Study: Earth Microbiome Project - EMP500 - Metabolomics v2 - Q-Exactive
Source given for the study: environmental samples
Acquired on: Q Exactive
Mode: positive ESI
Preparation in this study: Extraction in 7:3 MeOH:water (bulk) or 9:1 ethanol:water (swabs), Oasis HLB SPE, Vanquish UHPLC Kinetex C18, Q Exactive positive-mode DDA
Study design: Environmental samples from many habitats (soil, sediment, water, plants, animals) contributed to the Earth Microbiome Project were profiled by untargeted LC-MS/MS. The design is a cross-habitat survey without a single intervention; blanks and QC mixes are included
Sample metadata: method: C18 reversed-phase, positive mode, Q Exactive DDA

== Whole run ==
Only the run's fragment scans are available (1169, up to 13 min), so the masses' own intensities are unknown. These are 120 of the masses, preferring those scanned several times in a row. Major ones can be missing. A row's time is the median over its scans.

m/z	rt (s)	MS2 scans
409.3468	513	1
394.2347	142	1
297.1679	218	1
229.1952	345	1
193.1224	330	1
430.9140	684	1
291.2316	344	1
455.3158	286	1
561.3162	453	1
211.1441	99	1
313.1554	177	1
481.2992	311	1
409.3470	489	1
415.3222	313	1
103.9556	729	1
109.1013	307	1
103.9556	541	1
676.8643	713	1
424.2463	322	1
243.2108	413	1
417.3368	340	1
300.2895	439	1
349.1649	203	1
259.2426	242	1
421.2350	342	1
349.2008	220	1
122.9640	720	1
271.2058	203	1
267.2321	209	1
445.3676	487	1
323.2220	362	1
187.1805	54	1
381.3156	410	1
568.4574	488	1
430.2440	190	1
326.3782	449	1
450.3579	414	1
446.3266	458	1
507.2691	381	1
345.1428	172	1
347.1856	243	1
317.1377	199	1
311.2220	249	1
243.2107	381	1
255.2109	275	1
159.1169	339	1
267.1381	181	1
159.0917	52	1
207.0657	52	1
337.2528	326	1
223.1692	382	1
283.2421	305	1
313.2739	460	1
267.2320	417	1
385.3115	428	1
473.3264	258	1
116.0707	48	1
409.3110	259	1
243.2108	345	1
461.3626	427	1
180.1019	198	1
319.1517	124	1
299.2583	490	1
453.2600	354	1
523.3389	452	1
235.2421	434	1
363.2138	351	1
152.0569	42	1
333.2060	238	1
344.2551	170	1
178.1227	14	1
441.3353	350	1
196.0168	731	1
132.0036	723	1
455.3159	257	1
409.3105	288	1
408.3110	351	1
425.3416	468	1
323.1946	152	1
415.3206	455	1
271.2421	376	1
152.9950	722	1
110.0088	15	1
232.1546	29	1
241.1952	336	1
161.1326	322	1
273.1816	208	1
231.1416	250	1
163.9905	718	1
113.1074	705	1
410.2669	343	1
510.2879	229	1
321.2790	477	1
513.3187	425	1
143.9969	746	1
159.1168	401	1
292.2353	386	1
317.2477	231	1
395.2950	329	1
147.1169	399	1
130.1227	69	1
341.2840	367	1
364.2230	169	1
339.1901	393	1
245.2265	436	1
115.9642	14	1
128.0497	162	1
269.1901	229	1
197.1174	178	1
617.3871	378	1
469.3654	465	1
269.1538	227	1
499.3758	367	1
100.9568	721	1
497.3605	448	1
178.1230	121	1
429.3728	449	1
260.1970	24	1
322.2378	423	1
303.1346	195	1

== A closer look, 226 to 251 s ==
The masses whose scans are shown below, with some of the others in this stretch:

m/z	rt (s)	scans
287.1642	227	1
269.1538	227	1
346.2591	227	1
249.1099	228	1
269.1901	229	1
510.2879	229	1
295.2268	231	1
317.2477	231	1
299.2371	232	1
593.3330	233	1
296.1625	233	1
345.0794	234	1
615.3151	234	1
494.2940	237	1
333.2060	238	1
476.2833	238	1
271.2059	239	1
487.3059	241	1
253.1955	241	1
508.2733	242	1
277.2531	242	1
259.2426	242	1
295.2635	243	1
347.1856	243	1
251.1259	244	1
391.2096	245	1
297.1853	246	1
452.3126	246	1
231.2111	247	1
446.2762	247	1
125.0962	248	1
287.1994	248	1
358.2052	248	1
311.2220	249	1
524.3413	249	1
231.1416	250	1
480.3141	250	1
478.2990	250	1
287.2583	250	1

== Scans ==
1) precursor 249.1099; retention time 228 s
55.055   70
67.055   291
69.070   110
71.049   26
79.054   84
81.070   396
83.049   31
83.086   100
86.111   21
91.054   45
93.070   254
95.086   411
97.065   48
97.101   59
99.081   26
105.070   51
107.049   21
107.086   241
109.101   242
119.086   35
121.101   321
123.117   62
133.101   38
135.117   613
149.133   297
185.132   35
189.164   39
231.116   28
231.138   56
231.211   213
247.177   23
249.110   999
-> Ion C12H18NaO4+, likely [M+Na]+ of C12H18O4; structure open. Confidence 0.90.
Assigned peaks: 55.055 C4H7+ loss of C8H11NaO4; 67.055 C5H7+ loss of C7H11NaO4; 69.070 C5H9+ loss of C7H9NaO4; 71.049 C4H7O+ loss of C8H11NaO3; 79.054 C6H7+ loss of C6H11NaO4; 81.070 C6H9+ loss of C6H9NaO4; 83.049 C5H7O+ loss of C7H11NaO3; 83.086 C6H11+ loss of C6H7NaO4; 91.054 C7H7+ loss of C5H11NaO4; 93.070 C7H9+ loss of C5H9NaO4; 95.086 C7H11+ loss of C5H7NaO4; 97.065 C6H9O+ loss of C6H9NaO3; 97.101 C7H13+ loss of C5H5NaO4; 99.081 C6H11O+ loss of C6H7NaO3; 105.070 C8H9+ loss of C4H9NaO4; 107.086 C8H11+ loss of C4H7NaO4; 109.101 C8H13+ loss of C4H5NaO4; 119.086 C9H11+ loss of C3H7NaO4; 123.117 C9H15+ loss of C3H3NaO4; 249.110 C12H18NaO4+ (precursor)

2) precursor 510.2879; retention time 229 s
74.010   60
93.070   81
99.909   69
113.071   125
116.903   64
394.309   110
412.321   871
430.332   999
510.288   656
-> Best ion formula, uncertain: C27H44NO6S+. Confidence 0.69.
Assigned peaks: 93.070 C7H9+; 394.309 C24H42O4+•; 412.321 C27H42NO2+ loss of H2O4S; 430.332 C27H44NO3+ loss of SO3; 510.288 C27H44NO6S+ (precursor)

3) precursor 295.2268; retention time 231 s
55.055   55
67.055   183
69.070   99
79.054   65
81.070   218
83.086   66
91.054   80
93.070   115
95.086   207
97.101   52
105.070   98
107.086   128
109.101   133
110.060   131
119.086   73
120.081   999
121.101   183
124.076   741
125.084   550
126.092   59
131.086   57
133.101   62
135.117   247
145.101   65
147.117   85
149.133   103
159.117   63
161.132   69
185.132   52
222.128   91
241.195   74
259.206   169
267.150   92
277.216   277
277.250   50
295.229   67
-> Neutral losses: H2O to 277.216, 2 H2O to 259.206. By mass alone: 161.132 C12H17+, 149.133 C11H17+, 147.117 C11H15+, 119.086 C9H11+, 109.101 C8H13+, 107.086 C8H11+, 105.070 C8H9+, 97.101 C7H13+, 95.086 C7H11+, 93.070 C7H9+, 91.054 C7H7+, 83.086 C6H11+, 81.070 C6H9+, 79.054 C6H7+, 69.070 C5H9+, 67.055 C5H7+, 55.055 C4H7+. No confident formula. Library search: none.

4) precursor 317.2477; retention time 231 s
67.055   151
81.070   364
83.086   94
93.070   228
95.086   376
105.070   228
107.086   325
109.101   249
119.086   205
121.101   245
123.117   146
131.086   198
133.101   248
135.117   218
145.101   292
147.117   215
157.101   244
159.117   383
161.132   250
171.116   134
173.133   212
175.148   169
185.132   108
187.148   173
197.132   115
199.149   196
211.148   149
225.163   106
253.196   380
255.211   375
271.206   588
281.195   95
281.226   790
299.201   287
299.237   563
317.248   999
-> [M+H]+ of C21H32O2; a weak lead is pregnenolone, CC(=O)C1CCC2C3CC=C4CC(O)CCC4(C)C3CCC12C or something close to it. Confidence 0.63. Likely class: Steroids and steroid derivatives.
Candidates for C21H32O2 [M+H]+, with the chance of each: 0.50 pregnenolone, CC(=O)C1CCC2C3CC=C4CC(O)CCC4(C)C3CCC12C; 0.05 CC(=O)C1CCC2C3CC=C4CCCC(O)C4(C)C3CCC12C; 0.45 other
Assigned peaks: 67.055 C5H7+; 81.070 C6H9+; 83.086 C6H11+; 93.070 C7H9+; 95.086 C7H11+; 105.070 C8H9+; 107.086 C8H11+; 109.101 C8H13+; 119.086 C9H11+ loss of C12H22O2; 123.117 C9H15+ loss of C12H18O2; 131.086 C10H11+ loss of C11H22O2; 145.101 C11H13+ loss of C10H20O2; 147.117 C11H15+ loss of C10H18O2; 157.101 C12H13+ loss of C9H20O2; 159.117 C12H15+ loss of C9H18O2; 161.132 C12H17+ loss of C9H16O2; 171.116 C13H15+ loss of C8H18O2; 173.133 C13H17+ loss of C8H16O2; 175.148 C13H19+ loss of C8H14O2; 185.132 C14H17+ loss of C7H16O2; 187.148 C14H19+ loss of C7H14O2; 199.149 C15H19+ loss of C6H14O2; 253.196 C19H25+; 255.211 C19H27+ loss of C2H6O2; 271.206 C19H27O+ loss of C2H6O; 281.226 C21H29+ loss of 2 H2O; 299.237 C21H31O+ loss of H2O; 317.248 C21H33O2+ (precursor)

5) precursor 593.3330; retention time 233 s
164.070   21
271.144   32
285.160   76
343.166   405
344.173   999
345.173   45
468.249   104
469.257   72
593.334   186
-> Ion C33H45N4O6+, likely [M+H]+ of C33H44N4O6; structure open. Confidence 0.74.
Candidates for C33H44N4O6 [M+H]+, with the chance of each: 0.16 CCC1=C(C)C(Cc2[nH]c(C=C3N=C(CC4NC(=O)C(C)C4CC)C(C)=C3CCC(=O)O)c(CCC(=O)O)c2C)NC1=O (in silico); 0.84 other
Assigned peaks: 285.160 C17H21N2O2+; 343.166 C19H23N2O4+; 344.173 C19H24N2O4+•; 468.249 C26H34N3O5+ loss of C7H11NO; 593.334 C33H45N4O6+ (precursor)

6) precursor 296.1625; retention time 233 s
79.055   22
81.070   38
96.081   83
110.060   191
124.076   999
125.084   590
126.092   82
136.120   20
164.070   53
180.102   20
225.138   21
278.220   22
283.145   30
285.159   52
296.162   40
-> Best ion formula, uncertain: C14H27KNO3+. Another ion of the same compound would help confirm this. Confidence 0.52.
Assigned peaks: 96.081 C6H10N+; 110.060 C6H8NO+; 124.076 C7H10NO+; 126.092 C7H12NO+ loss of C7H15KO2; 296.162 C14H27KNO3+ (precursor)

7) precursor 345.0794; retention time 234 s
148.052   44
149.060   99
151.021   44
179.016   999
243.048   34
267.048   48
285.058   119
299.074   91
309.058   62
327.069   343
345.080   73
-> Best ion formula, uncertain: C18H17O5S+. Confidence 0.79.
Assigned peaks: 149.060 C9H9O2+ loss of C9H8O3S; 151.021 C8H7OS+ loss of C10H10O4; 179.016 C9H7O2S+ loss of C9H10O3; 267.048 C16H11O2S+ loss of C2H6O3; 285.058 C16H13O3S+ loss of C2H4O2; 299.074 C17H15O3S+ loss of CH2O2; 309.058 C18H13O3S+ loss of 2 H2O; 327.069 C18H15O4S+ loss of H2O; 345.080 C18H17O5S+ (precursor)

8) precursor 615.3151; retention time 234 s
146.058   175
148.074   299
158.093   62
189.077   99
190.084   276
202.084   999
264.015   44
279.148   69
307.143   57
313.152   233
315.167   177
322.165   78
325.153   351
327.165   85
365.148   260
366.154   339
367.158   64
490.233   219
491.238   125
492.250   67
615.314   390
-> Appears at about the same time as scan 5, and together they fit one molecule, C33H44N4O6, as [M+H]+ there and [M+Na]+ here. Tentatively Urobilinogen, CCC1=C(C)C(Cc2[nH]c(Cc3[nH]c(CC4NC(=O)C(C)=C4CC)c(C)c3CCC(=O)O)c(CCC(=O)O)c2C)NC1=O (C33H44N4O6, [M+Na]+). Confidence 0.63. Likely class: Tetrapyrroles and derivatives.
Candidates for C33H44N4O6 [M+Na]+, with the chance of each: 0.63 Urobilinogen, CCC1=C(C)C(Cc2[nH]c(Cc3[nH]c(CC4NC(=O)C(C)=C4CC)c(C)c3CCC(=O)O)c(CCC(=O)O)c2C)NC1=O; 0.04 CCC1=C(C)C(Cc2[nH]c(Cc3[nH]c(CC4NC(=O)C(CC)=C4C)c(C)c3CCC(=O)O)c(CCC(=O)O)c2C)NC1=O; 0.33 other
Assigned peaks: 146.058 C7H9NNaO+; 148.074 C7H11NNaO+; 158.093 C6H12N3O2+; 189.077 C9H9N4O+; 190.084 C9H13NNaO2+; 202.084 C10H13NNaO2+; 279.148 C16H20N2NaO+; 307.143 C17H20N2NaO2+; 313.152 C16H22N2NaO3+; 322.165 C17H24NO5+; 325.153 C17H22N2NaO3+; 365.148 C19H22N2NaO4+; 366.154 C16H22N4O6+•; 491.238 C26H34N3NaO5+•; 615.314 C33H44N4NaO6+ (precursor)

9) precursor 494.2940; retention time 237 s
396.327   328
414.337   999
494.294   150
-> Ion C27H44NO5S+, likely [M+H]+ of C27H43NO5S; structure open. Confidence 0.80.
Assigned peaks: 396.327 C27H42NO+ loss of H2O4S; 414.337 C27H44NO2+ loss of SO3; 494.294 C27H44NO5S+ (precursor)

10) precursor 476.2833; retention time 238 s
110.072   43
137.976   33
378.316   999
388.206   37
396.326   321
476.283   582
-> Best ion formula, uncertain: C27H42NO4S+. This scan alone may not settle the call. Confidence 0.71.
Assigned peaks: 378.316 C27H40N+ loss of H2O4S; 396.326 C27H42NO+ loss of SO3; 476.283 C27H42NO4S+ (precursor)

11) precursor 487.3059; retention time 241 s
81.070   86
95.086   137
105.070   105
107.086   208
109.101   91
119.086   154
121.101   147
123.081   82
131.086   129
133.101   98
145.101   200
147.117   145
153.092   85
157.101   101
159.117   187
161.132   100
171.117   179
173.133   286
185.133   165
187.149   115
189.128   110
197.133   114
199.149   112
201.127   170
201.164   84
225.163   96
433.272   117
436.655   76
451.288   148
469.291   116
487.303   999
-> The ion is C29H43O6+. Confidence 0.99.
Assigned peaks: 81.070 C6H9+; 95.086 C7H11+; 105.070 C8H9+; 107.086 C8H11+; 109.101 C8H13+; 119.086 C9H11+; 123.081 C8H11O+; 131.086 C10H11+; 145.101 C11H13+; 147.117 C11H15+; 153.092 C9H13O2+; 157.101 C12H13+; 159.117 C12H15+; 161.132 C12H17+; 171.117 C13H15+; 173.133 C13H17+; 185.133 C14H17+; 187.149 C14H19+; 189.128 C13H17O+; 197.133 C15H17+; 199.149 C15H19+; 201.127 C14H17O+; 201.164 C15H21+; 225.163 C17H21+; 487.303 C29H43O6+ (precursor)

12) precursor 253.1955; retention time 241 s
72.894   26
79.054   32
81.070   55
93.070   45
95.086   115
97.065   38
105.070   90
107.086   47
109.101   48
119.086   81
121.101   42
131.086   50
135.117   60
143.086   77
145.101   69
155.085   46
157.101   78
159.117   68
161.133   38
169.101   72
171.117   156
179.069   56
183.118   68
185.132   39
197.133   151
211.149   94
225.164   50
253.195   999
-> Best ion formula, uncertain: C19H25+. Confidence 0.65.
Assigned peaks: 79.054 C6H7+ loss of C13H18; 81.070 C6H9+ loss of C13H16; 93.070 C7H9+ loss of C12H16; 95.086 C7H11+ loss of C12H14; 105.070 C8H9+ loss of C11H16; 107.086 C8H11+ loss of C11H14; 109.101 C8H13+ loss of C11H12; 119.086 C9H11+ loss of C10H14; 131.086 C10H11+ loss of C9H14; 143.086 C11H11+ loss of C8H14; 145.101 C11H13+ loss of C8H12; 155.085 C12H11+ loss of C7H14; 157.101 C12H13+ loss of C7H12; 159.117 C12H15+ loss of C7H10; 161.133 C12H17+ loss of C7H8; 169.101 C13H13+ loss of C6H12; 171.117 C13H15+ loss of C6H10; 183.118 C14H15+ loss of C5H10; 185.132 C14H17+ loss of C5H8; 197.133 C15H17+ loss of C4H8; 211.149 C16H19+ loss of C3H6; 225.164 C17H21+ loss of C2H4; 253.195 C19H25+ (precursor)

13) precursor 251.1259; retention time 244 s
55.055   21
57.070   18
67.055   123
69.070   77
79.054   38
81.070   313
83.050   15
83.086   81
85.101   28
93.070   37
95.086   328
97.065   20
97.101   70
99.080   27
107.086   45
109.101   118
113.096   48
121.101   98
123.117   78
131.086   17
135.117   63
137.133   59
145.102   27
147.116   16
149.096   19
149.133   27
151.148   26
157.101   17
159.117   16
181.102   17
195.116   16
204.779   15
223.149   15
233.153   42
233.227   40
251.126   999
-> Ion C12H20NaO4+, likely [M+Na]+ of C12H20O4; structure open. Confidence 0.92.
Assigned peaks: 55.055 C4H7+ loss of C8H13NaO4; 57.070 C4H9+ loss of C8H11NaO4; 67.055 C5H7+ loss of C7H13NaO4; 69.070 C5H9+ loss of C7H11NaO4; 79.054 C6H7+ loss of C6H13NaO4; 81.070 C6H9+ loss of C6H11NaO4; 83.050 C5H7O+ loss of C7H13NaO3; 83.086 C6H11+ loss of C6H9NaO4; 85.101 C6H13+ loss of C6H7NaO4; 93.070 C7H9+ loss of C5H11NaO4; 95.086 C7H11+ loss of C5H9NaO4; 97.065 C6H9O+ loss of C6H11NaO3; 97.101 C7H13+ loss of C5H7NaO4; 99.080 C6H11O+ loss of C6H9NaO3; 107.086 C8H11+ loss of C4H9NaO4; 109.101 C8H13+ loss of C4H7NaO4; 113.096 C7H13O+ loss of C5H7NaO3; 123.117 C9H15+ loss of C3H5NaO4; 131.086 C10H11+; 137.133 C10H17+ loss of C2H3NaO4; 145.102 C11H13+; 147.116 C11H15+; 149.096 C10H13O+; 149.133 C11H17+ loss of CH3NaO4; 157.101 C12H13+; 159.117 C12H15+; 251.126 C12H20NaO4+ (precursor)

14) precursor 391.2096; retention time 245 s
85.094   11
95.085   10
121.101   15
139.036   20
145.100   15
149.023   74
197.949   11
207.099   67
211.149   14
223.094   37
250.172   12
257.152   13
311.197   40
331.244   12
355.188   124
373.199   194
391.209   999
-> Ion C20H32NaO6+, likely [M+Na]+ of C20H32O6; structure open. Confidence 0.96.
Assigned peaks: 95.085 C7H11+; 139.036 C5H8NaO3+; 149.023 C8H5O3+; 207.099 C10H16NaO3+ loss of C10H16O3; 223.094 C10H16NaO4+ loss of C10H16O2; 257.152 C15H22NaO2+ loss of C5H10O4; 373.199 C20H30NaO5+ loss of H2O; 391.209 C20H32NaO6+ (precursor)

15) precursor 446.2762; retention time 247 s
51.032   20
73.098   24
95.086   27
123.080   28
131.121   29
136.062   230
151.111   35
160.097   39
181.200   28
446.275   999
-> Best ion formula, uncertain: C26H37N3NaO2+. Another ion of the same compound would help confirm this.

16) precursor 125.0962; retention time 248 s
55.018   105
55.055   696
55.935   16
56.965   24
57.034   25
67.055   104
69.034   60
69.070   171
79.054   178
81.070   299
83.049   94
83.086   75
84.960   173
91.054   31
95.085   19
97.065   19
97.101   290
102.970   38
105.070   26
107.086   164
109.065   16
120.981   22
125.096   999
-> Ion C8H13O+, likely [M+H]+ of C8H12O; structure open. Confidence 0.79.
Assigned peaks: 55.018 C3H3O+ loss of C5H10; 55.055 C4H7+ loss of C4H6O; 67.055 C5H7+ loss of C3H6O; 69.034 C4H5O+ loss of C4H8; 69.070 C5H9+ loss of C3H4O; 79.054 C6H7+ loss of C2H6O; 81.070 C6H9+ loss of C2H4O; 83.049 C5H7O+ loss of C3H6; 83.086 C6H11+ loss of C2H2O; 91.054 C7H7+; 97.101 C7H13+ loss of CO; 107.086 C8H11+ loss of H2O; 125.096 C8H13O+ (precursor)

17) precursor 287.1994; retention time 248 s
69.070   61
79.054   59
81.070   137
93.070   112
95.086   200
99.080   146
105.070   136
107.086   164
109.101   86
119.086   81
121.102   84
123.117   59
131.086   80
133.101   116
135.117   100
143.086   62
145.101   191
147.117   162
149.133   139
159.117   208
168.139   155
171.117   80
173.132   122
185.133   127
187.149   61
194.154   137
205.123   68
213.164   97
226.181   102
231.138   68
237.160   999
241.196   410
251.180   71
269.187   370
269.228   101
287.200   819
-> The ion is C19H27O2+. Confidence 1.00.
Assigned peaks: 69.070 C5H9+; 79.054 C6H7+; 81.070 C6H9+; 93.070 C7H9+ loss of C12H18O2; 95.086 C7H11+ loss of C12H16O2; 99.080 C6H11O+ loss of C13H16O; 105.070 C8H9+ loss of C11H18O2; 107.086 C8H11+ loss of C11H16O2; 109.101 C8H13+ loss of C11H14O2; 119.086 C9H11+ loss of C10H16O2; 123.117 C9H15+ loss of C10H12O2; 131.086 C10H11+ loss of C9H16O2; 143.086 C11H11+ loss of C8H16O2; 145.101 C11H13+ loss of C8H14O2; 147.117 C11H15+ loss of C8H12O2; 149.133 C11H17+ loss of C8H10O2; 159.117 C12H15+ loss of C7H12O2; 171.117 C13H15+ loss of C6H12O2; 173.132 C13H17+ loss of C6H10O2; 185.133 C14H17+ loss of C5H10O2; 187.149 C14H19+ loss of C5H8O2; 205.123 C13H17O2+ loss of C6H10; 213.164 C16H21+ loss of C3H6O2; 231.138 C15H19O2+ loss of C4H8; 241.196 C18H25+ loss of CH2O2; 251.180 C19H23+ loss of 2 H2O; 287.200 C19H27O2+ (precursor)

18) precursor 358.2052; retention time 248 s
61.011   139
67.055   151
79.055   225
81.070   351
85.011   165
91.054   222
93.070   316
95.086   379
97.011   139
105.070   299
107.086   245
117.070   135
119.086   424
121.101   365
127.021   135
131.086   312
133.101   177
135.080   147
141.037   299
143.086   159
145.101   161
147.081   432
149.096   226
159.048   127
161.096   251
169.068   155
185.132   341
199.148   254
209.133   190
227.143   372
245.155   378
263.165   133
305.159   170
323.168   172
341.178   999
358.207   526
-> Neutral losses: NH3 to 341.178, H2O + NH3 to 323.168. Formula candidates: C18H32NO4S+, score 0.80; C21H29ClN3+, score 0.10. Under C18H32NO4S+: assigned ions: 341.178 C18H29O4S+, 323.168 C18H27O3S+, 245.155 C16H21O2+, 227.143 C16H19O+, 209.133 C16H17+, 199.148 C15H19+, 185.132 C14H17+, 169.068 C9H13OS+, 161.096 C11H13O+, 159.048 C7H11O2S+, 149.096 C10H13O+, 147.081 C10H11O+, 145.101 C11H13+, 143.086 C11H11+, 141.037 C7H9OS+, 135.080 C9H11O+, 131.086 C10H11+, 127.021 C6H7OS+, 119.086 C9H11+, 117.070 C9H9+, 107.086 C8H11+, 105.070 C8H9+, 97.011 C5H5S+, 95.086 C7H11+, 93.070 C7H9+, 91.054 C7H7+, 85.011 C4H5S+, 81.070 C6H9+, 79.055 C6H7+, 67.055 C5H7+, 61.011 C2H5S+. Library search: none.

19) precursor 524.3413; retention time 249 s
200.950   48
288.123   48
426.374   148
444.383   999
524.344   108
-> The ion is C29H50NO5S+. Confidence 0.92.
Assigned peaks: 288.123 C16H18NO4+; 426.374 C29H48NO+ loss of H2O4S; 444.383 C29H50NO2+ loss of SO3; 524.344 C29H50NO5S+ (precursor)

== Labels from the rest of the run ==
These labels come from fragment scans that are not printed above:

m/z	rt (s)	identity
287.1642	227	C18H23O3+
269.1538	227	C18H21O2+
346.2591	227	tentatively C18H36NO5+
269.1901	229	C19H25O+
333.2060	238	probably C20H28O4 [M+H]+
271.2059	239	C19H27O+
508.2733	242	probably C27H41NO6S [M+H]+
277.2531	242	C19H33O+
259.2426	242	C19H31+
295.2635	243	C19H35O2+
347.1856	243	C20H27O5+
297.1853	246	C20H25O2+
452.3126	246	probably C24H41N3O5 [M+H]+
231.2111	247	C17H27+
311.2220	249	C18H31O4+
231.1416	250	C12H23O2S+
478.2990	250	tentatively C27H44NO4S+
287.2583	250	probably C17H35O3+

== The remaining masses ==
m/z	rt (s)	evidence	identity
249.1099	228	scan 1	probably C12H18O4 [M+Na]+
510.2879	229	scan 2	tentatively C27H44NO6S+
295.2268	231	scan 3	unknown
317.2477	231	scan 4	tentatively pregnenolone or an isomer, C21H32O2 [M+H]+
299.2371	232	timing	probably [M+H-H2O]+ of the molecule that gives 317.2477 (tentatively pregnenolone or an isomer)
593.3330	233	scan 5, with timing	probably [M+H]+ of the molecule that gives 615.3151 (tentatively Urobilinogen)
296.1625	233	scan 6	tentatively C14H27KNO3+
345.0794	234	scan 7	tentatively C18H17O5S+
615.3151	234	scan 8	tentatively Urobilinogen, C33H44N4O6 [M+Na]+
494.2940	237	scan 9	probably C27H43NO5S [M+H]+
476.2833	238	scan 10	tentatively C27H42NO4S+
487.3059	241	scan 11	C29H43O6+
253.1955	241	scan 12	tentatively C19H25+
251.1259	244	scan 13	probably C12H20O4 [M+Na]+
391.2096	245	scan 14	probably C20H32O6 [M+Na]+
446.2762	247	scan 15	tentatively C26H37N3NaO2+
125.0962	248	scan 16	probably C8H12O [M+H]+
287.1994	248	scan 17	C19H27O2+
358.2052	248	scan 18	unknown
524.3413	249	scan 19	C29H50NO5S+
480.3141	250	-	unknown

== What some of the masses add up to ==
- At 231 s, 2 masses probably come from one molecule, tentatively pregnenolone or an isomer (C21H32O2): 317.2477 [M+H]+ and 299.2371 [M+H-H2O]+.
- At 234 s, 2 masses probably come from one molecule, tentatively Urobilinogen (C33H44N4O6): 615.3151 [M+Na]+ and 593.3330 [M+H]+.